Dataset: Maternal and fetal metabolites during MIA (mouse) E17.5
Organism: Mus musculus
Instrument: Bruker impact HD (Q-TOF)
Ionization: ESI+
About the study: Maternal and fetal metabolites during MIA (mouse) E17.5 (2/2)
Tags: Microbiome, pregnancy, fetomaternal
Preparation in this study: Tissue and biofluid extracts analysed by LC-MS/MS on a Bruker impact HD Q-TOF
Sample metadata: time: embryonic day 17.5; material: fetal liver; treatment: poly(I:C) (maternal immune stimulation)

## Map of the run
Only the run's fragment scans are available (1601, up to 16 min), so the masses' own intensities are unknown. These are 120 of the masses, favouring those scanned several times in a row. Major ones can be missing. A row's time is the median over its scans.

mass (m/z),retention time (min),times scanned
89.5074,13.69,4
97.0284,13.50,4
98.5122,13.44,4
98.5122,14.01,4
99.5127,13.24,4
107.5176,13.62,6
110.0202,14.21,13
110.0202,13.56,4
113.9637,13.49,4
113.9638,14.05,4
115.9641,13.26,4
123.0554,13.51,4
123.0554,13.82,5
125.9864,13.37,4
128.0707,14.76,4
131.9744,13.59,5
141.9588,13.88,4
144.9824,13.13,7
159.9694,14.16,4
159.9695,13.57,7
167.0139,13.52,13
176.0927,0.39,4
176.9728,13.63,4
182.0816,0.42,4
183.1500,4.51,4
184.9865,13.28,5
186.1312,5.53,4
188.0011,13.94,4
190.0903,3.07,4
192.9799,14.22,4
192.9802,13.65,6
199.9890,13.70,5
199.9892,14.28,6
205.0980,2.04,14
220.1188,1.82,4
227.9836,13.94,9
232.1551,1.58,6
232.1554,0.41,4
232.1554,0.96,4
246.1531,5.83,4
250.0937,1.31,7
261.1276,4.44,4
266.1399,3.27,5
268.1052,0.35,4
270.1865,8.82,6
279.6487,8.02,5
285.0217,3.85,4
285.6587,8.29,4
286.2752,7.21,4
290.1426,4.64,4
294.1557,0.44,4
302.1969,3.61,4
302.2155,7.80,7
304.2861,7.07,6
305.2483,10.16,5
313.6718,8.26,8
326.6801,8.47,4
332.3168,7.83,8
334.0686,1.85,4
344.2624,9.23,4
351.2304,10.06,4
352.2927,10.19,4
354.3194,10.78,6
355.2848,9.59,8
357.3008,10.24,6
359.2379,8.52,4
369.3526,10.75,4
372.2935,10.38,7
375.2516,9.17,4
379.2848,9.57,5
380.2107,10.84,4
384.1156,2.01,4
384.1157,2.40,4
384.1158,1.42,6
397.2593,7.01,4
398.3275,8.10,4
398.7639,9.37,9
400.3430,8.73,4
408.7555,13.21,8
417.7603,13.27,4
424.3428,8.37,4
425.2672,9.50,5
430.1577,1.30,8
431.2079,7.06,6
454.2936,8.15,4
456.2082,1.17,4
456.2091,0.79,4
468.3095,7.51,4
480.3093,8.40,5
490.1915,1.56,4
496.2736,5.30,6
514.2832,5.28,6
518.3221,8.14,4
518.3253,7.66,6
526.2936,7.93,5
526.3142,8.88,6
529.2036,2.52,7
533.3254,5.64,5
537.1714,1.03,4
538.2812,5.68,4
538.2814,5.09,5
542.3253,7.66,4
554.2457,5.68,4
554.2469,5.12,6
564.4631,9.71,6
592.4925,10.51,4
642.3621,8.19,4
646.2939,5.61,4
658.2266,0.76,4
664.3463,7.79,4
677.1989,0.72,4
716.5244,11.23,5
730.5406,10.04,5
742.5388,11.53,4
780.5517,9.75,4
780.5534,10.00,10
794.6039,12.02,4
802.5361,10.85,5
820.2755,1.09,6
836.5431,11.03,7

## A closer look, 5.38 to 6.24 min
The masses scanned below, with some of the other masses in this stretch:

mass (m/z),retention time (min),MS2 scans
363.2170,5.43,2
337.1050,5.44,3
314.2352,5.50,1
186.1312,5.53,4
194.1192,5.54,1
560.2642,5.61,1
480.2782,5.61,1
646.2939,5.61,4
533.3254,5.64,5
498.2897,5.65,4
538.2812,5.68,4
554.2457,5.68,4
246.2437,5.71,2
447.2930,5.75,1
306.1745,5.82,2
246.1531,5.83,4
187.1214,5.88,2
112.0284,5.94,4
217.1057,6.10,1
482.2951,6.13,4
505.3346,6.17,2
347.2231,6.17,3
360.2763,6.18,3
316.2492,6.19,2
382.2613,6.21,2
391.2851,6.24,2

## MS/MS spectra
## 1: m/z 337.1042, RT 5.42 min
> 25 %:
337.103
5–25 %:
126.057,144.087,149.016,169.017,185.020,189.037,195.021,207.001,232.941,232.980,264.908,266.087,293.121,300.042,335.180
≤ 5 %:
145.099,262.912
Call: Best ion formula, uncertain: C18H18NaO5+. This scan alone may not settle the call.

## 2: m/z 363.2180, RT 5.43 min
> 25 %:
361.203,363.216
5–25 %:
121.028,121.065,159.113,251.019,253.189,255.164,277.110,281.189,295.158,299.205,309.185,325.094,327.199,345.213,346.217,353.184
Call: Likely formula C21H30O5 ([M+H]+, ion C21H31O5+).

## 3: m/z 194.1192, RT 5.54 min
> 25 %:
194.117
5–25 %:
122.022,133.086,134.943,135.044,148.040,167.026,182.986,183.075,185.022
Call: Best ion formula, uncertain: C11H16NO2+. This scan alone may not settle the call.

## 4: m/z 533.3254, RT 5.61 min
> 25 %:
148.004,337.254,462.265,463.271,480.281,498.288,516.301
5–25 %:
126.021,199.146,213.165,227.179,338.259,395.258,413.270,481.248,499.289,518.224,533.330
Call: [M+NH4]+ of C26H45NO7S; probably Taurocholic acid, CC(CCC(=O)NCCS(=O)(=O)O)C1CCC2C3C(O)CC4CC(O)CCC4(C)C3CC(O)C12C or a near isomer. (p = 0.80). Class: Steroids and steroid derivatives.
Ranked candidates for C26H45NO7S [M+NH4]+:
0.30 Taurocholic acid, CC(CCC(=O)NCCS(=O)(=O)O)C1CCC2C3C(O)CC4CC(O)CCC4(C)C3CC(O)C12C
0.09 CC(CCC(=O)NCCS(=O)(=O)O)C1CCC2C3(O)CCC4CC(O)CCC4(C)C3CC(O)C12C
0.05 CC(CCC(=O)NCCS(=O)(=O)O)C1CCC2C3C(O)CC4CC(O)CCC4(C)C3(O)CCC12C
0.05 CC1CC(O)CC2CC(O)C3C(CC(O)C4(C)C(C(C)CCC(=O)NCCS(=O)(=O)O)CCC34)C12
0.04 CC(CCC(=O)NCCS(=O)(=O)O)C1C(O)CC2C3C(O)CC4CC(O)CCC4(C)C3CCC21C
0.47 none of these
Fragment ions:
213.165 C16H21+
227.179 C17H23+
395.258 C18H39N2O5S+
480.281 C26H42NO5S+ (2 H2O + NH3 lost)
498.288 C26H44NO6S+ (H2O + NH3 lost)
516.301 C26H46NO7S+ (NH3 lost)
533.330 C26H49N2O7S+ (precursor)

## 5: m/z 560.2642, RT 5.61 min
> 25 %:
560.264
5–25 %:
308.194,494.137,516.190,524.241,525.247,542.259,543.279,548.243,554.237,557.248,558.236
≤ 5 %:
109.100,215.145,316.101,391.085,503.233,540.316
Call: Comes out with scan 4, and the two masses fit one molecule, C26H45NO7S, as [M+NH4]+ there and [M+2Na-H]+ here. Going by this scan only: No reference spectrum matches. No formula scored well. Neutral losses: 2 H2O to 524.241.

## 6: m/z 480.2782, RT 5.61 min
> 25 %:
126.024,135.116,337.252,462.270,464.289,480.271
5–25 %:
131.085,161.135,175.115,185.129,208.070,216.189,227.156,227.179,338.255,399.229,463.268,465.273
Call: Elutes with scan 4, and the two masses fit one molecule, C26H45NO7S, as [M+NH4]+ there and [M+H-2H2O]+ here. That would make the ion C26H42NO5S+.
Fragment ions:
131.085 C10H11+
135.116 C10H15+
161.135 C9H21S+
175.115 C9H19OS+
227.179 C17H23+
337.252 C24H33O+
462.270 C26H40NO4S+ (H2O lost)

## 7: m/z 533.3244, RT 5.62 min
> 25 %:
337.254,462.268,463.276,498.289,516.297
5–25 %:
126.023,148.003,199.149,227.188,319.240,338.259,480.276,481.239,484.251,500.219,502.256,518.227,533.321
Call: [M+NH4]+ of C26H45NO7S; probably Taurocholic acid, CC(CCC(=O)NCCS(=O)(=O)O)C1CCC2C3C(O)CC4CC(O)CCC4(C)C3CC(O)C12C or a near isomer. (p = 0.81). Class: Steroids and steroid derivatives.
Ranked candidates for C26H45NO7S [M+NH4]+:
0.31 Taurocholic acid, CC(CCC(=O)NCCS(=O)(=O)O)C1CCC2C3C(O)CC4CC(O)CCC4(C)C3CC(O)C12C
0.09 CC(CCC(=O)NCCS(=O)(=O)O)C1CCC2C3(O)CCC4CC(O)CCC4(C)C3CC(O)C12C
0.05 CC(CCC(=O)NCCS(=O)(=O)O)C1CCC2C3C(O)CC4CC(O)CCC4(C)C3(O)CCC12C
0.05 CC1CC(O)CC2CC(O)C3C(CC(O)C4(C)C(C(C)CCC(=O)NCCS(=O)(=O)O)CCC34)C12
0.04 CC(CCC(=O)NCCS(=O)(=O)O)C1C(O)CC2C3C(O)CC4CC(O)CCC4(C)C3CCC21C
0.46 none of these
Fragment ions:
199.149 C15H19+
462.268 C26H40NO4S+
480.276 C26H42NO5S+ (2 H2O + NH3 lost)
498.289 C26H44NO6S+ (H2O + NH3 lost)
516.297 C26H46NO7S+ (NH3 lost)
533.321 C26H49N2O7S+ (precursor)

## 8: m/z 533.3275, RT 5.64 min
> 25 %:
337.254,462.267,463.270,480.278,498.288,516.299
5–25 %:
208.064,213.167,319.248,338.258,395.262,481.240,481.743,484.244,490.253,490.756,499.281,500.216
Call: [M+NH4]+ of C26H45NO7S; probably Taurocholic acid, CC(CCC(=O)NCCS(=O)(=O)O)C1CCC2C3C(O)CC4CC(O)CCC4(C)C3CC(O)C12C or a near isomer. (p = 0.79). Class: Steroids and steroid derivatives.
Ranked candidates for C26H45NO7S [M+NH4]+:
0.30 Taurocholic acid, CC(CCC(=O)NCCS(=O)(=O)O)C1CCC2C3C(O)CC4CC(O)CCC4(C)C3CC(O)C12C
0.09 CC(CCC(=O)NCCS(=O)(=O)O)C1CCC2C3(O)CCC4CC(O)CCC4(C)C3CC(O)C12C
0.05 CC(CCC(=O)NCCS(=O)(=O)O)C1CCC2C3C(O)CC4CC(O)CCC4(C)C3(O)CCC12C
0.05 CC1CC(O)CC2CC(O)C3C(CC(O)C4(C)C(C(C)CCC(=O)NCCS(=O)(=O)O)CCC34)C12
0.04 CC(CCC(=O)NCCS(=O)(=O)O)C1C(O)CC2C3C(O)CC4CC(O)CCC4(C)C3CCC21C
0.47 none of these
Fragment ions:
208.064 C7H14NO4S+
213.167 C13H25S+
395.262 C23H39O3S+
462.267 C26H40NO4S+
480.278 C26H42NO5S+ (2 H2O + NH3 lost)
498.288 C26H44NO6S+ (H2O + NH3 lost)
499.281 C25H43N2O6S+
516.299 C26H46NO7S+ (NH3 lost)

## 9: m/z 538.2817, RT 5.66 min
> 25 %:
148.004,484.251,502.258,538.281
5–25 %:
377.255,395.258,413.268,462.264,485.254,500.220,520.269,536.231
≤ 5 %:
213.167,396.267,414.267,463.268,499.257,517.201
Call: Elutes with scan 4, and the two masses fit one molecule, C26H45NO7S, as [M+NH4]+ there and [M+Na]+ here. C26H45NO7S, [M+Na]+: Taurocholic acid or an isomer (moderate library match). CC(CCC(=O)NCCS(=O)(=O)O)C1CCC2C3C(O)CC4CC(O)CCC4(C)C3CC(O)C12C.
Fragment ions:
148.004 C2H7NNaO3S+
462.264 C24H41NNaO4S+ (C2H4O3 lost)
520.269 C26H43NNaO6S+ (H2O lost)
538.281 C26H45NNaO7S+ (precursor)

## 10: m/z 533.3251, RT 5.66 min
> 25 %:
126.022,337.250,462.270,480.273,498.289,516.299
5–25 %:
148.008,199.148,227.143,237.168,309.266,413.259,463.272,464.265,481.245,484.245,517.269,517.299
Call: [M+NH4]+ of C26H45NO7S; probably Taurocholic acid, CC(CCC(=O)NCCS(=O)(=O)O)C1CCC2C3C(O)CC4CC(O)CCC4(C)C3CC(O)C12C or a near isomer. (p = 0.89). Class: Steroids and steroid derivatives.
Ranked candidates for C26H45NO7S [M+NH4]+:
0.28 Taurocholic acid, CC(CCC(=O)NCCS(=O)(=O)O)C1CCC2C3C(O)CC4CC(O)CCC4(C)C3CC(O)C12C
0.07 CC(CCC(=O)NCCS(=O)(=O)O)C1CCC2C3(O)CCC4CC(O)CCC4(C)C3CC(O)C12C
0.06 CC(CCC(=O)NCCS(=O)(=O)O)C1CCC2(O)C3C(O)CC4CC(O)CCC4(C)C3CCC12C
0.03 CC(CCC(=O)NCCS(=O)(=O)O)C1CCC2C3C(O)CC4CC(O)CCC4(C)C3(O)CCC12C
0.56 none of these
Fragment ions:
126.022 C2H8NO3S+
199.148 C15H19+
227.143 C16H19O+
413.259 C19H41O7S+
462.270 C26H40NO4S+
464.265 C22H42NO7S+ (C4H7N lost)
498.289 C26H44NO6S+ (H2O + NH3 lost)
516.299 C26H46NO7S+ (NH3 lost)

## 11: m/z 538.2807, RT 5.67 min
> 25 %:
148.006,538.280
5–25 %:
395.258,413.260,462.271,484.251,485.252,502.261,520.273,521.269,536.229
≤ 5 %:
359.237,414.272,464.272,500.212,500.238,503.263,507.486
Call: Elutes with scan 4, and the two masses fit one molecule, C26H45NO7S, as [M+NH4]+ there and [M+Na]+ here. C26H45NO7S, [M+Na]+: Taurocholic acid or an isomer (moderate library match). CC(CCC(=O)NCCS(=O)(=O)O)C1CCC2C3C(O)CC4CC(O)CCC4(C)C3CC(O)C12C The isomer (((3a,7a,14a)-3,7,14-trihydroxy-24-oxocholan-24-yl)amino)ethanesulfonic acid (CC(CCC(=O)NCCS(=O)(=O)O)C1CCC2(O)C3C(O)CC4CC(O)CCC4(C)C3CCC12C) fits about as well. Compound class: Steroids and steroid derivatives.
Fragment ions:
148.006 C4H6NO3S+
414.272 C24H39NaO4+•
462.271 C26H40NO4S+
464.272 C24H41NaO7+•
520.273 C26H43NNaO6S+ (H2O lost)
538.280 C26H45NNaO7S+ (precursor)

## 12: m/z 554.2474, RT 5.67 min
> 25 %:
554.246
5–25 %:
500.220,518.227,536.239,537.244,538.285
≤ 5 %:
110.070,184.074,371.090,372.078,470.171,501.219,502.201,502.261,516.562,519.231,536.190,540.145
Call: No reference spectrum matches. No formula scored well. Neutral losses: H2O to 536.239, 2 H2O to 518.227.

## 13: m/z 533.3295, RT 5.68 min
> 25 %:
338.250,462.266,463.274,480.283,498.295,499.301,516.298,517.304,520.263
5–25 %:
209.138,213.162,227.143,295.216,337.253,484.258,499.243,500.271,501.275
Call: [M+NH4]+ of C26H45NO7S; probably Taurocholic acid, CC(CCC(=O)NCCS(=O)(=O)O)C1CCC2C3C(O)CC4CC(O)CCC4(C)C3CC(O)C12C or a near isomer. This scan alone may not settle the call. (p = 0.74).
Ranked candidates for C26H45NO7S [M+NH4]+:
0.35 Taurocholic acid, CC(CCC(=O)NCCS(=O)(=O)O)C1CCC2C3C(O)CC4CC(O)CCC4(C)C3CC(O)C12C
0.07 CC(CCC(=O)NCCS(=O)(=O)O)C1CCC2C3(O)CCC4CC(O)CCC4(C)C3CC(O)C12C
0.04 CC(CCC(=O)NCCS(=O)(=O)O)C1CCC2C3C(O)CC4CC(O)CCC4(C)C3(O)CCC12C
0.04 CC1CC(O)CC2CC(O)C3C(CC(O)C4(C)C(C(C)CCC(=O)NCCS(=O)(=O)O)CCC34)C12
0.03 CC(CCC(=O)NCCS(=O)(=O)O)C1C(O)CC2C3C(O)CC4CC(O)CCC4(C)C3CCC21C
0.47 none of these
Fragment ions:
209.138 C9H21O5+
227.143 C16H19O+
295.216 C17H29NO3+•
463.274 C23H43O7S+ (C3H6N2 lost)
501.275 C25H43NO7S+•
516.298 C26H46NO7S+ (NH3 lost)

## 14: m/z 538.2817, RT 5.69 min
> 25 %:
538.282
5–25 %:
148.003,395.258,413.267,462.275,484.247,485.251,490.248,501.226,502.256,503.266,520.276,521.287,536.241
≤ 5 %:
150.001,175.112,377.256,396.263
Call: Elutes with scan 4, and together they fit one molecule, C26H45NO7S, as [M+NH4]+ there and [M+Na]+ here. The ion is then C26H45NNaO7S+.

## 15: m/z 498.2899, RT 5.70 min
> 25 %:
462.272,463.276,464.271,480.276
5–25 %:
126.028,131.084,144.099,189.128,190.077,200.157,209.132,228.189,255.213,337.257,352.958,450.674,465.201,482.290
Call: Ion formula C26H44NO6S+; adduct and structure open.

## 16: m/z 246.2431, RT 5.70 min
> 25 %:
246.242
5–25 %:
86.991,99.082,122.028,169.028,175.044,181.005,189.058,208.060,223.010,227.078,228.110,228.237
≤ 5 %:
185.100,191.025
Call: Best ion formula, uncertain: C14H32NO2+.

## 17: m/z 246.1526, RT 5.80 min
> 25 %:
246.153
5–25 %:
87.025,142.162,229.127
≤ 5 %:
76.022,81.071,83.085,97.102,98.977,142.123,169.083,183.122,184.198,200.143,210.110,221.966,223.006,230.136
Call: Best ion formula, uncertain: C12H24NO2S+.

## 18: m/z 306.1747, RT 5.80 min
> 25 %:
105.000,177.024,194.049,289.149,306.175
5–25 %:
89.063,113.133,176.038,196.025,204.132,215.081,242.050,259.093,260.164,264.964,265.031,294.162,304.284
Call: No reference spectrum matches. No formula scored well. Neutral losses: NH3 to 289.149. By mass alone: 113.133 C8H17+.

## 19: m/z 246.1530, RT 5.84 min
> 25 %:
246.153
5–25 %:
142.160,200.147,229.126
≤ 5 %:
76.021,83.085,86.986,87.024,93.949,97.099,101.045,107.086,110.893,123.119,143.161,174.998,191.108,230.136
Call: Likely formula C12H23NO2S ([M+H]+, ion C12H24NO2S+). This scan alone may not settle the call. (p = 0.71).
Fragment ions:
76.021 C2H6NS+
83.085 C6H11+
107.086 C8H11+
142.160 C9H20N+
200.147 C11H22NS+ (CH2O2 lost)
229.126 C12H21O2S+ (NH3 lost)
246.153 C12H24NO2S+ (precursor)

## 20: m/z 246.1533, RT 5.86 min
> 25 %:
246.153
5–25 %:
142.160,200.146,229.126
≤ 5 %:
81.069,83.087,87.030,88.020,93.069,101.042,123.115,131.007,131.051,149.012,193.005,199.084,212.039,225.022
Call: Likely formula C12H23NO2S ([M+H]+, ion C12H24NO2S+). This scan alone may not settle the call. (p = 0.71).
Fragment ions:
93.069 C7H9+
101.042 C5H9S+
142.160 C9H20N+
200.146 C11H22NS+ (CH2O2 lost)
229.126 C12H21O2S+ (NH3 lost)
246.153 C12H24NO2S+ (precursor)

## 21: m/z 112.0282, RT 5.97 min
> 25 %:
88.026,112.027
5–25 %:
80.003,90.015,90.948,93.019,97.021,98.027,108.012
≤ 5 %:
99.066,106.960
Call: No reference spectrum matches. No formula scored well. Neutral losses: CH4O to 80.003.

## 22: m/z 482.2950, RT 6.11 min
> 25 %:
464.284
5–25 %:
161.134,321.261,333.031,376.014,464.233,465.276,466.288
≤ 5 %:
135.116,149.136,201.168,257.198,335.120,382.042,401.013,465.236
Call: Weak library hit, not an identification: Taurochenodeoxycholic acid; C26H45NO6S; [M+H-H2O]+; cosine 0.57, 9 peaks. Formula candidates: C26H44NO5S+, score 0.79. Under C26H44NO5S+: assigned ions: 464.284 C26H42NO4S+, 321.261 C21H37S+, 201.168 C12H25S+, 161.134 C12H17+, 135.116 C10H15+. Neutral losses: H2O to 464.284.

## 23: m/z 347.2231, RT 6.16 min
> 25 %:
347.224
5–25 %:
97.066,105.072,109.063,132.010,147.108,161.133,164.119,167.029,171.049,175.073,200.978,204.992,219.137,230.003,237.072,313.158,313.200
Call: Best ion formula, uncertain: C21H31O4+.

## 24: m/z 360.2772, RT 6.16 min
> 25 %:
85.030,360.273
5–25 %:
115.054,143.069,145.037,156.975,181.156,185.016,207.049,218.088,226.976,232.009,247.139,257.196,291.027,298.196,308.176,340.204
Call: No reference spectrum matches. No formula scored well. By mass alone: 115.054 C9H7+, 85.030 C4H5O2+.

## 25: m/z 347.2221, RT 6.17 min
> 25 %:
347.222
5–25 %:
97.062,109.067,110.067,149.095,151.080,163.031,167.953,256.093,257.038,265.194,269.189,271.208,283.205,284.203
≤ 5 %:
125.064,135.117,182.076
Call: Ion formula C21H31O4+; adduct and structure open.

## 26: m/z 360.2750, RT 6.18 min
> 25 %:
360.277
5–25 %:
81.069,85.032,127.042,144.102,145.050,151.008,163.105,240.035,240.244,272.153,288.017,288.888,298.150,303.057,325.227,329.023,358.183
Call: Best ion formula, uncertain: C19H38NO5+.

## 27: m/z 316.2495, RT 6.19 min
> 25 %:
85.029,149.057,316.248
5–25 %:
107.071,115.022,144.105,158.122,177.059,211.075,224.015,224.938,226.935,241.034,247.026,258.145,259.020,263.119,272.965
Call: Best ion formula, uncertain: C17H34NO4+. This scan alone may not settle the call.

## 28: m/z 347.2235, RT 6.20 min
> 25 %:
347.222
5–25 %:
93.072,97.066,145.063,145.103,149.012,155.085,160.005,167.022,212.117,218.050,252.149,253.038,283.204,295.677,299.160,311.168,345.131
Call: Best ion formula, uncertain: C21H31O4+.

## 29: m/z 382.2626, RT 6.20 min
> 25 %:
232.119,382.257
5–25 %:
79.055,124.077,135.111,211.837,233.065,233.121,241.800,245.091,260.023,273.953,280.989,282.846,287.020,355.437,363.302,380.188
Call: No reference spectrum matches. No formula scored well. By mass alone: 124.077 C7H10NO+, 79.055 C6H7+.

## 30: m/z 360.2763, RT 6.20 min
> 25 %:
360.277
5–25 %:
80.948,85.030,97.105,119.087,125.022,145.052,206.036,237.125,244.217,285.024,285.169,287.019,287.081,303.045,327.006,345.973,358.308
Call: Best ion formula, uncertain: C19H38NO5+. This scan alone may not settle the call.

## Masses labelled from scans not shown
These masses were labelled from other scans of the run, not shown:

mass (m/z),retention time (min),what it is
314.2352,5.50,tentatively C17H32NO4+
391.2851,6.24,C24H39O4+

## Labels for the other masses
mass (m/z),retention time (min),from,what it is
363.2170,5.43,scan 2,probably C21H30O5 [M+H]+
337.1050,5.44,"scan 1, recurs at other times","tentatively C18H18NaO5+ (perhaps background, or a peak's tail)"
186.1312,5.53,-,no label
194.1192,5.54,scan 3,tentatively C11H16NO2+
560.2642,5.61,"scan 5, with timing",probably [M+2Na-H]+ of the molecule that gives 533.3254 (likely Taurocholic acid or an isomer)
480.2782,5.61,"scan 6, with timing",probably [M+H-2H2O]+ of the molecule that gives 533.3254 (likely Taurocholic acid or an isomer)
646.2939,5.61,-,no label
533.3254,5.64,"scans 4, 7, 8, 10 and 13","likely Taurocholic acid or an isomer, C26H45NO7S [M+NH4]+"
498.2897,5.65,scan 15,probably C26H44NO6S+
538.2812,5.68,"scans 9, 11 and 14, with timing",probably [M+Na]+ of the molecule that gives 533.3254 (likely Taurocholic acid or an isomer)
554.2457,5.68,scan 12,no label
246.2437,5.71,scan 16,tentatively C14H32NO2+
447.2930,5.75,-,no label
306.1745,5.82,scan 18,no label
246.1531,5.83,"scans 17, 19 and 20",probably C12H23NO2S [M+H]+
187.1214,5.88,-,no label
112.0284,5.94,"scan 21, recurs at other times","no label (perhaps background, or a peak's tail)"
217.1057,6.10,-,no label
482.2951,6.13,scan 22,no label
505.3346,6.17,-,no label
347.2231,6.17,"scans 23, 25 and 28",tentatively C21H31O4+
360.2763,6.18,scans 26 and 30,tentatively C19H38NO5+
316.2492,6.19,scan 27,tentatively C17H34NO4+
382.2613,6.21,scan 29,no label

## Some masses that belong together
- At 5.64 min, 4 masses probably come from one molecule, likely Taurocholic acid or an isomer (C26H45NO7S): 533.3254 [M+NH4]+, 538.2812 [M+Na]+, 480.2782 [M+H-2H2O]+ and 560.2642 [M+2Na-H]+.